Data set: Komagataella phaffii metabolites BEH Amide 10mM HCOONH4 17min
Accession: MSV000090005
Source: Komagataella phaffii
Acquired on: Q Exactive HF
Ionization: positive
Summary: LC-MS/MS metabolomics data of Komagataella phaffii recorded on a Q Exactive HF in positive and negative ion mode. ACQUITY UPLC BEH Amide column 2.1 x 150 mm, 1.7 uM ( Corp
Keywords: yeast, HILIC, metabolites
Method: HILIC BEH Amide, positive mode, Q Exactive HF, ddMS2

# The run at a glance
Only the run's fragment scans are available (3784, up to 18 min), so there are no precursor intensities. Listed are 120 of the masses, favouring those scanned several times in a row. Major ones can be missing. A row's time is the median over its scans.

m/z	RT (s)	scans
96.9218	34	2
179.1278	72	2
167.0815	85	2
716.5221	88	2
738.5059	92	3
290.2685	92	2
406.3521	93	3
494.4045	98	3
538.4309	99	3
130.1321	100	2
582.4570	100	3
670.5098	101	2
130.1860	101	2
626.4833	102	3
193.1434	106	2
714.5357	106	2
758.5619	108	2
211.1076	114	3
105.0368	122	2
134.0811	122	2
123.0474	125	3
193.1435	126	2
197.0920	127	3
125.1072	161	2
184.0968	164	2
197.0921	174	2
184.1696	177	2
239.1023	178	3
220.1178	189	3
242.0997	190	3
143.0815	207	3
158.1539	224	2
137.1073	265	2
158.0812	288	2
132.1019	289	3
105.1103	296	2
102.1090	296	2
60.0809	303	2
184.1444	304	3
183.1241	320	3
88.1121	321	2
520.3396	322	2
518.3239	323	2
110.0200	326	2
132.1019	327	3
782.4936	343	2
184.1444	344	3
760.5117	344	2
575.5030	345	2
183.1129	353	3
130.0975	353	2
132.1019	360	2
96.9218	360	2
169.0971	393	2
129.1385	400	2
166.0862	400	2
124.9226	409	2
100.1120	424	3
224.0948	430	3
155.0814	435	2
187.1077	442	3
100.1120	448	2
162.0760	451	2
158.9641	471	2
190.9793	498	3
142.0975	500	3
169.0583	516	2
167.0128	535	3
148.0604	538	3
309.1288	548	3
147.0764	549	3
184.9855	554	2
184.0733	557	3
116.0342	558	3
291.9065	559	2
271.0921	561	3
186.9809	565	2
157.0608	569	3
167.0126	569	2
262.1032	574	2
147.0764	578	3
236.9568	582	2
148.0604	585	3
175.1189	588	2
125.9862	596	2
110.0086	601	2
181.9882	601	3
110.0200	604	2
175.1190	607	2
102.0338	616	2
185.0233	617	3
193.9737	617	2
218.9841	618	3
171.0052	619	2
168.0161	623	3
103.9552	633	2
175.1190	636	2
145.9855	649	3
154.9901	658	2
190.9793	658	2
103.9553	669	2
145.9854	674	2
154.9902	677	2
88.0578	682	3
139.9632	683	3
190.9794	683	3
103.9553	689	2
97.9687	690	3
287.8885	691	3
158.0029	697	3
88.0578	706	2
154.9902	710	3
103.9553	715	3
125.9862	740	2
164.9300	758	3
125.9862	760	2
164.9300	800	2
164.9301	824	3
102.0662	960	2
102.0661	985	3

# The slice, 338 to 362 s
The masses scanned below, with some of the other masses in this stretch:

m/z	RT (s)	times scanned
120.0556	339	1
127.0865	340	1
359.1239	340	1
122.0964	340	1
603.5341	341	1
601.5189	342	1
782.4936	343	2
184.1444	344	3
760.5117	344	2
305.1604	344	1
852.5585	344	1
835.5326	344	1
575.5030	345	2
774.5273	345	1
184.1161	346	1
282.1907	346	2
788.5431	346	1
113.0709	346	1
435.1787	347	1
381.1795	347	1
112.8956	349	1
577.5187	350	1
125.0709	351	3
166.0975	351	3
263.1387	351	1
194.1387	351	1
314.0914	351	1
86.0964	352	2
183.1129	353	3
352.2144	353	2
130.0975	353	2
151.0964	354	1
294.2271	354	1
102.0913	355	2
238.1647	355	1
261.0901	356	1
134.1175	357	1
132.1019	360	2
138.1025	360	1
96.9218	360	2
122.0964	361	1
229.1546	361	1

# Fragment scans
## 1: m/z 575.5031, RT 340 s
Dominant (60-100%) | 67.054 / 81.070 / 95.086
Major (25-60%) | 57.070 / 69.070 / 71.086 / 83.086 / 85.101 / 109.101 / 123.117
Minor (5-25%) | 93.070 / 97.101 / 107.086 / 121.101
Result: Ion formula C37H67O4+; adduct and structure open. Confidence 1.00. Class: Glycerolipids.
Peaks: 123.117 C9H15+; 121.101 C9H13+; 109.101 C8H13+; 107.086 C8H11+; 97.101 C7H13+; 95.086 C7H11+; 93.070 C7H9+; 85.101 C6H13+; 83.086 C6H11+; 81.070 C6H9+; 71.086 C5H11+; 69.070 C5H9+; 67.054 C5H7+; 57.070 C4H9+

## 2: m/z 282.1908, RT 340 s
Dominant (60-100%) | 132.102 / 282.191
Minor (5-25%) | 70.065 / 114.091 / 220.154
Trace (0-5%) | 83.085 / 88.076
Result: Likely formula C12H27NO6 ([M+H]+, ion C12H28NO6+). Confidence 0.95.
Candidates for C12H27NO6 [M+H]+, with the chance of each: OCCOCCOCCOCCN(CCO)CCO, p=43%; OCCOCCNCCOCCOCCOCCO, p=10%; OCCNCCOCCOCCOCCOCCO, p=4%; 2-[2-[bis[2-(2-hydroxyethoxy)ethyl]amino]ethoxy]ethanol, OCCOCCN(CCOCCO)CCOCCO, p=3%; other, p=40%
Peaks: 282.191 C12H28NO6+ (precursor); 220.154 C10H22NO4+; 132.102 C6H14NO2+; 114.091 C6H12NO+; 70.065 C4H8N+

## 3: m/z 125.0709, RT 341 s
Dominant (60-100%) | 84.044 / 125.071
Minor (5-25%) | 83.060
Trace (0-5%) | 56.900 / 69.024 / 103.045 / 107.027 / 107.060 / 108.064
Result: Ion formula C6H9N2O+; adduct and structure open. Confidence 1.00.
Peaks: 125.071 C6H9N2O+ (precursor); 107.060 C6H7N2+; 84.044 C4H6NO+; 83.060 C4H7N2+

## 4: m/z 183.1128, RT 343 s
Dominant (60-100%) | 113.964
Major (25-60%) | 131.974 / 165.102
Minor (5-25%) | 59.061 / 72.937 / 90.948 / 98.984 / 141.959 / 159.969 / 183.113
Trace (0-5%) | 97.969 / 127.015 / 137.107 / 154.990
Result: Best ion formula, uncertain: C9H15N2O2+. A better scan would help confirm this. Some main peaks are unassigned, so the spectrum may be mixed.

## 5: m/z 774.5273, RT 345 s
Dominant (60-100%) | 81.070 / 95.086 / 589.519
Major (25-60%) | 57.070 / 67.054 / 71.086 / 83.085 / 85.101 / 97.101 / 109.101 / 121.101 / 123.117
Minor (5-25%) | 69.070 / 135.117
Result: Fragments are those of a phosphatidylserine. Mass fits PS 35:2, C41H76NO10P, as [M+H]+.
Peaks: 589.519 C38H69O4+; 135.117 C10H15+; 123.117 C9H15+; 121.101 C9H13+; 109.101 C8H13+; 97.101 C7H13+; 95.086 C7H11+; 85.101 C6H13+; 83.085 C6H11+; 81.070 C6H9+; 71.086 C5H11+; 69.070 C5H9+; 67.054 C5H7+; 57.070 C4H9+

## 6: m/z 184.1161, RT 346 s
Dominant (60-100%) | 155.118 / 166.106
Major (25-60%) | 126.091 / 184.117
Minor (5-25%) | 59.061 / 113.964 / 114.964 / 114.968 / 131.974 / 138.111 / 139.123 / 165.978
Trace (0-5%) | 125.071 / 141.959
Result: Neutral losses: H2O to 166.106. Fragments with one fitting formula: 59.061 C2H7N2+. Formula: undetermined. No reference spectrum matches.

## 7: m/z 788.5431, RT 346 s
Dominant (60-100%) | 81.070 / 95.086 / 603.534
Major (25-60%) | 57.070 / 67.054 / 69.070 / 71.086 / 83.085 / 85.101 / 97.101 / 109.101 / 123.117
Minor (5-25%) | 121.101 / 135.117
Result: phosphatidylserine; PS 36:2; C42H78NO10P; [M+H]+.
Peaks: 603.534 C39H71O4+; 135.117 C10H15+; 123.117 C9H15+; 121.101 C9H13+; 109.101 C8H13+; 97.101 C7H13+; 95.086 C7H11+; 85.101 C6H13+; 83.085 C6H11+; 81.070 C6H9+; 71.086 C5H11+; 69.070 C5H9+; 67.054 C5H7+; 57.070 C4H9+

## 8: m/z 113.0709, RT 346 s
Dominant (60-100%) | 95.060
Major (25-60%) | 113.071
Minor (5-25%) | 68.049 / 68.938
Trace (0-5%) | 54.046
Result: Likely formula C5H8N2O ([M+H]+, ion C5H9N2O+). Confidence 0.93.
Candidates for C5H8N2O [M+H]+, with the chance of each: (1-Methyl-1H-imidazol-2-yl)methanol, Cn1ccnc1CO, p=26%; OCCc1c[nH]cn1, p=5%; other, p=69%
Peaks: 113.071 C5H9N2O+ (precursor); 95.060 C5H7N2+; 68.049 C4H6N+

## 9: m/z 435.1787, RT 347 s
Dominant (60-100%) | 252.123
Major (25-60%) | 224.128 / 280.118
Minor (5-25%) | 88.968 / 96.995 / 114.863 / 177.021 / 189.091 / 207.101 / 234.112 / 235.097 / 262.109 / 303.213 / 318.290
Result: Candidate ion formulas, none certain: C20H28N4O5P+, score 0.10. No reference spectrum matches.

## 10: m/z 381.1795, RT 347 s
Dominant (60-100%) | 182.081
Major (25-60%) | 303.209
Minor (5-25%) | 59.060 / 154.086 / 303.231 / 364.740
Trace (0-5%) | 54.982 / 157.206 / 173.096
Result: Fragments with one fitting formula: 154.086 C8H12NO2+, 59.060 C2H7N2+. Formula: undetermined. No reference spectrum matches.

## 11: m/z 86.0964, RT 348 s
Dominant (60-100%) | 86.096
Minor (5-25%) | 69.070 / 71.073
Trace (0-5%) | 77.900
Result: Ion formula C5H12N+; adduct and structure open. Possibly formed in the source. Confidence 1.00.
Peaks: 86.096 C5H12N+ (precursor); 69.070 C5H9+

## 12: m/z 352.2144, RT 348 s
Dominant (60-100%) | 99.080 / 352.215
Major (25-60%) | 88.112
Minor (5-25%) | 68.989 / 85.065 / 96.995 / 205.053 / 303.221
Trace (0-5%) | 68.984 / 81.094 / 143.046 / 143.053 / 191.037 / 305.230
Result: Fragments with one fitting formula: 99.080 C6H11O+, 88.112 C5H14N+, 85.065 C5H9O+. Formula: undetermined. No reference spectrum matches.

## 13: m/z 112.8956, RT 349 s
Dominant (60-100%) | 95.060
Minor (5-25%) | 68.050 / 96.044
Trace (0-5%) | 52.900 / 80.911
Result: Formula: undetermined. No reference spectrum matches.

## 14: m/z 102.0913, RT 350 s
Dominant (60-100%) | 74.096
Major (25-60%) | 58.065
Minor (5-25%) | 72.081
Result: Ion formula C5H12NO+; adduct and structure open. Confidence 0.94.
Peaks: 74.096 C4H12N+; 72.081 C4H10N+; 58.065 C3H8N+

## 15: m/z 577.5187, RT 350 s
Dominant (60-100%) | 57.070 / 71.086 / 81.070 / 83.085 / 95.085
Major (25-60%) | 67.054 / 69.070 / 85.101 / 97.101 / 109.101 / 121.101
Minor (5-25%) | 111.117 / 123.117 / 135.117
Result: Best ion formula, uncertain: C37H69O4+.
Peaks: 135.117 C10H15+; 123.117 C9H15+; 121.101 C9H13+; 111.117 C8H15+; 109.101 C8H13+; 97.101 C7H13+; 95.085 C7H11+; 85.101 C6H13+; 83.085 C6H11+; 81.070 C6H9+; 71.086 C5H11+; 69.070 C5H9+; 67.054 C5H7+; 57.070 C4H9+

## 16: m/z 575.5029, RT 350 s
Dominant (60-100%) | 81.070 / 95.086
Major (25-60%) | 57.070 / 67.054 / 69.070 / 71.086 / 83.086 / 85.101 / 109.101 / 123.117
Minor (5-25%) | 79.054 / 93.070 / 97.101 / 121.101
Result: Ion formula C37H67O4+; adduct and structure open. Confidence 1.00. Class: Glycerolipids.
Peaks: 123.117 C9H15+; 121.101 C9H13+; 109.101 C8H13+; 97.101 C7H13+; 95.086 C7H11+; 93.070 C7H9+; 85.101 C6H13+; 83.086 C6H11+; 81.070 C6H9+; 79.054 C6H7+; 71.086 C5H11+; 69.070 C5H9+; 67.054 C5H7+; 57.070 C4H9+

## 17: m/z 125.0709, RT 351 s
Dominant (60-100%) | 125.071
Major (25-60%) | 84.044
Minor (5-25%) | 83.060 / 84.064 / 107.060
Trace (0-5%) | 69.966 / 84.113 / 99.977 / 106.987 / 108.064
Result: Ion formula C6H9N2O+; adduct and structure open. Confidence 1.00.
Peaks: 125.071 C6H9N2O+ (precursor); 107.060 C6H7N2+; 84.044 C4H6NO+; 83.060 C4H7N2+

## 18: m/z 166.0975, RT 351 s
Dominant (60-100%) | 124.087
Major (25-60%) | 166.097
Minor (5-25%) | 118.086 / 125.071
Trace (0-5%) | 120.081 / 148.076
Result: Neutral losses: C2H2O to 124.087. Candidate ion formulas, none certain: C8H12N3O+, score 0.89. The first would be C8H11N3O as [M+H]+. If C8H12N3O+: assigned ions: 125.071 C6H9N2O+, 124.087 C6H10N3+. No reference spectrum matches.

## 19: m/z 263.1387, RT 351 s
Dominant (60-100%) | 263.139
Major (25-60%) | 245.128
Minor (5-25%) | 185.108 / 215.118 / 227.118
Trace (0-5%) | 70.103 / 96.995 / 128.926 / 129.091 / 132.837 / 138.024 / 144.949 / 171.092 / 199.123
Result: Ion formula C14H19N2O3+; adduct and structure open. Confidence 1.00.
Peaks: 263.139 C14H19N2O3+ (precursor); 245.128 C14H17N2O2+; 227.118 C14H15N2O+; 215.118 C13H15N2O+; 199.123 C13H15N2+; 185.108 C12H13N2+; 171.092 C11H11N2+; 129.091 C7H13O2+

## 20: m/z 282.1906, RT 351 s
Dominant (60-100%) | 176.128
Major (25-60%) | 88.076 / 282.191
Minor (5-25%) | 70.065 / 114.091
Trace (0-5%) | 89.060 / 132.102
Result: Likely formula C12H27NO6 ([M+H]+, ion C12H28NO6+). Confidence 0.85.
Candidates for C12H27NO6 [M+H]+, with the chance of each: COCOCCN(CCOCCO)CCOCCO, p=12%; OCCOCCOCCN(CCO)CCOCCO, p=4%; OCCOCCOCCOCCN(CCO)CCO, p=3%; other, p=81%
Peaks: 282.191 C12H28NO6+ (precursor); 176.128 C8H18NO3+; 132.102 C6H14NO2+; 114.091 C6H12NO+; 88.076 C4H10NO+; 70.065 C4H8N+

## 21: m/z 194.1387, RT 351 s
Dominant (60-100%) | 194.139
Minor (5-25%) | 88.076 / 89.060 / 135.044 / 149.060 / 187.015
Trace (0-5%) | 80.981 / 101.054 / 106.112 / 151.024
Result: Fragments with one fitting formula: 89.060 C4H9O2+, 88.076 C4H10NO+. Commonly read as 89.060 (polyethylene glycol unit), though other structures fit. Formula: undetermined. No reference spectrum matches.

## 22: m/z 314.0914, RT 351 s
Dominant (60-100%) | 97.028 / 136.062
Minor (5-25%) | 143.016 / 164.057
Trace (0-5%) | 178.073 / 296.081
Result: Formula C11H15N5O4S, ion [M+H]+. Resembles 5'-Deoxy-5'-(methylsulfinyl)adenosine (CS(=O)CC1OC(n2cnc3c(N)ncnc32)C(O)C1O) but not peak for peak; possibly an isomer. (Nucleosides, nucleotides, and analogues / 5'-deoxyribonucleosides).
Peaks: 178.073 C7H8N5O+; 164.057 C6H6N5O+; 143.016 C6H7O2S+; 136.062 C5H6N5+; 97.028 C5H5O2+

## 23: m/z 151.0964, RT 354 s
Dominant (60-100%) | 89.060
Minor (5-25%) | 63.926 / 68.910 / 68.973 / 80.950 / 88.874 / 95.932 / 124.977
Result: Likely formula C6H14O4 ([M+H]+, ion C6H15O4+). Confidence 0.99. Class: Organooxygen compounds.
Candidates for C6H14O4 [M+H]+, with the chance of each: Triethylene glycol, OCCOCCOCCO, p=49%; other, p=51%
Peaks: 89.060 C4H9O2+

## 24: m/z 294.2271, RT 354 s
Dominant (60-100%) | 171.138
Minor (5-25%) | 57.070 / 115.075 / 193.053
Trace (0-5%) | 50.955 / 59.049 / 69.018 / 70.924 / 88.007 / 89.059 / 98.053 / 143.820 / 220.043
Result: Best ion formula, uncertain: C14H32NO5+. Some main peaks are unassigned, so the spectrum may be mixed.

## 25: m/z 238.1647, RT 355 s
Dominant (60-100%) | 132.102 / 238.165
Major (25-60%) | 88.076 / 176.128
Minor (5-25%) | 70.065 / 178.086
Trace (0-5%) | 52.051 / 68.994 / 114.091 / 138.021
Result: Likely formula C10H23NO5 ([M+H]+, ion C10H24NO5+). Confidence 0.99.
Candidates for C10H23NO5 [M+H]+, with the chance of each: OCCOCCOCCN(CCO)CCO, p=12%; OCCOCCNCCOCCOCCO, p=9%; other, p=79%
Peaks: 238.165 C10H24NO5+ (precursor); 176.128 C8H18NO3+; 132.102 C6H14NO2+; 114.091 C6H12NO+; 88.076 C4H10NO+; 70.065 C4H8N+

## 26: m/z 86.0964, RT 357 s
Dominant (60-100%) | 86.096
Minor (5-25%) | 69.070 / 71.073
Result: Ion formula C5H12N+; adduct and structure open. Confidence 1.00.
Candidates, with the chance of each: n,n,n-trimethylethenaminium, C=C[N+](C)(C)C as [M]+, p=14%; 3-methylbut-1-en-1-amine, CC(C)C=CN as [M+H]+, p=7%; pent-3-en-2-amine, CC=CC(C)N as [M+H]+, p=4%; pentan-3-imine, CCC(=N)CC as [M+H]+, p=3%; other, p=72%
Peaks: 86.096 C5H12N+ (precursor); 69.070 C5H9+

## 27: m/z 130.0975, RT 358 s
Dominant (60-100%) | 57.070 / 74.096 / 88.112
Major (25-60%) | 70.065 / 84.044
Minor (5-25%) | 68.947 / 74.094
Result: Likely formula C5H11N3O ([M+H]+, ion C5H12N3O+). Confidence 0.93.
Peaks: 84.044 C4H6NO+; 74.096 C4H12N+; 70.065 C4H8N+; 57.070 C4H9+

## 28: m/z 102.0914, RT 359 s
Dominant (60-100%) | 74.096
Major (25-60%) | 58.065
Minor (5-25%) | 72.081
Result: Ion formula C5H12NO+; adduct and structure open. Confidence 0.94.
Peaks: 74.096 C4H12N+; 72.081 C4H10N+; 58.065 C3H8N+

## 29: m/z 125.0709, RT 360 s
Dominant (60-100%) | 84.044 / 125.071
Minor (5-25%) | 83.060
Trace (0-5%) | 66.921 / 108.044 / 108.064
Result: Ion formula C6H9N2O+; adduct and structure open. Confidence 1.00.
Peaks: 125.071 C6H9N2O+ (precursor); 108.044 C6H6NO+; 84.044 C4H6NO+; 83.060 C4H7N2+

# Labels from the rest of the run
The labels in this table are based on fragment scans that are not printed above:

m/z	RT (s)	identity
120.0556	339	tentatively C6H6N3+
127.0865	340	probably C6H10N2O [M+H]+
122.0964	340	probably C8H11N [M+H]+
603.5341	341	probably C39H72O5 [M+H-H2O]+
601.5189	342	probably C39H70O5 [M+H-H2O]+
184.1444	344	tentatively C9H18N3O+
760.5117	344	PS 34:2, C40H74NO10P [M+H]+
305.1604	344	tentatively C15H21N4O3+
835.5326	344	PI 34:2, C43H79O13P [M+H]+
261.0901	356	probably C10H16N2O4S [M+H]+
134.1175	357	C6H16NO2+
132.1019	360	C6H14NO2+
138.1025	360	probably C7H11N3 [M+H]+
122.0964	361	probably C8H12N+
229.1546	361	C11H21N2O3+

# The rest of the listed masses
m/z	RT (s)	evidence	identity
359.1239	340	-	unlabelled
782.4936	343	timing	probably [M+Na]+ of the molecule that gives 760.5117 (PS 34:2)
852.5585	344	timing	probably [M+NH4]+ of the molecule that gives 835.5326 (PI 34:2)
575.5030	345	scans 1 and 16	C37H67O4+
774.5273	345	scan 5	PS 35:2, C41H76NO10P [M+H]+
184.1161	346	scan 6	unlabelled
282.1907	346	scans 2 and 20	probably C12H27NO6 [M+H]+, in a PEG-type series, so probably a contaminant
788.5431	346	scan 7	PS 36:2, C42H78NO10P [M+H]+
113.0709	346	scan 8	probably C5H8N2O [M+H]+
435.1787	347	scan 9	unlabelled
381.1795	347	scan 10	unlabelled
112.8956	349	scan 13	unlabelled
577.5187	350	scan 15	tentatively C37H69O4+
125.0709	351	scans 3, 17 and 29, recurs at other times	C6H9N2O+ (perhaps background, or a peak's tail)
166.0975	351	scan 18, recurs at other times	unlabelled (perhaps background, or a peak's tail)
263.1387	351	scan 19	C14H19N2O3+
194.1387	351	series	probably a PEG-type polymer or detergent, in a series with steps of C2H4O
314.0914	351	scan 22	tentatively 5'-Deoxy-5'-(methylsulfinyl)adenosine or an isomer, C11H15N5O4S [M+H]+
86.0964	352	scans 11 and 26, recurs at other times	C5H12N+ (perhaps background, or a peak's tail)
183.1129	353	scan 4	tentatively C9H15N2O2+ (the spectrum may be mixed)
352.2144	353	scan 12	unlabelled
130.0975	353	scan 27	probably C5H11N3O [M+H]+
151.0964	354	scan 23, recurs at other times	probably C6H14O4 [M+H]+ (perhaps background, or a peak's tail)
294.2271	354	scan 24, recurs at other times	tentatively C14H32NO5+ (the spectrum may be mixed) (perhaps background, or a peak's tail)
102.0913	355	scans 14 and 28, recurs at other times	C5H12NO+ (perhaps background, or a peak's tail)
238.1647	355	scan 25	probably C10H23NO5 [M+H]+, in a PEG-type series, so probably a contaminant
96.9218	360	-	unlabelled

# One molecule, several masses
- At 344 s, 2 masses probably come from one molecule, PS 34:2 (C40H74NO10P): 760.5117 [M+H]+ and 782.4936 [M+Na]+.
- At 344 s, 2 masses probably come from one molecule, PI 34:2 (C43H79O13P): 835.5326 [M+H]+ and 852.5585 [M+NH4]+.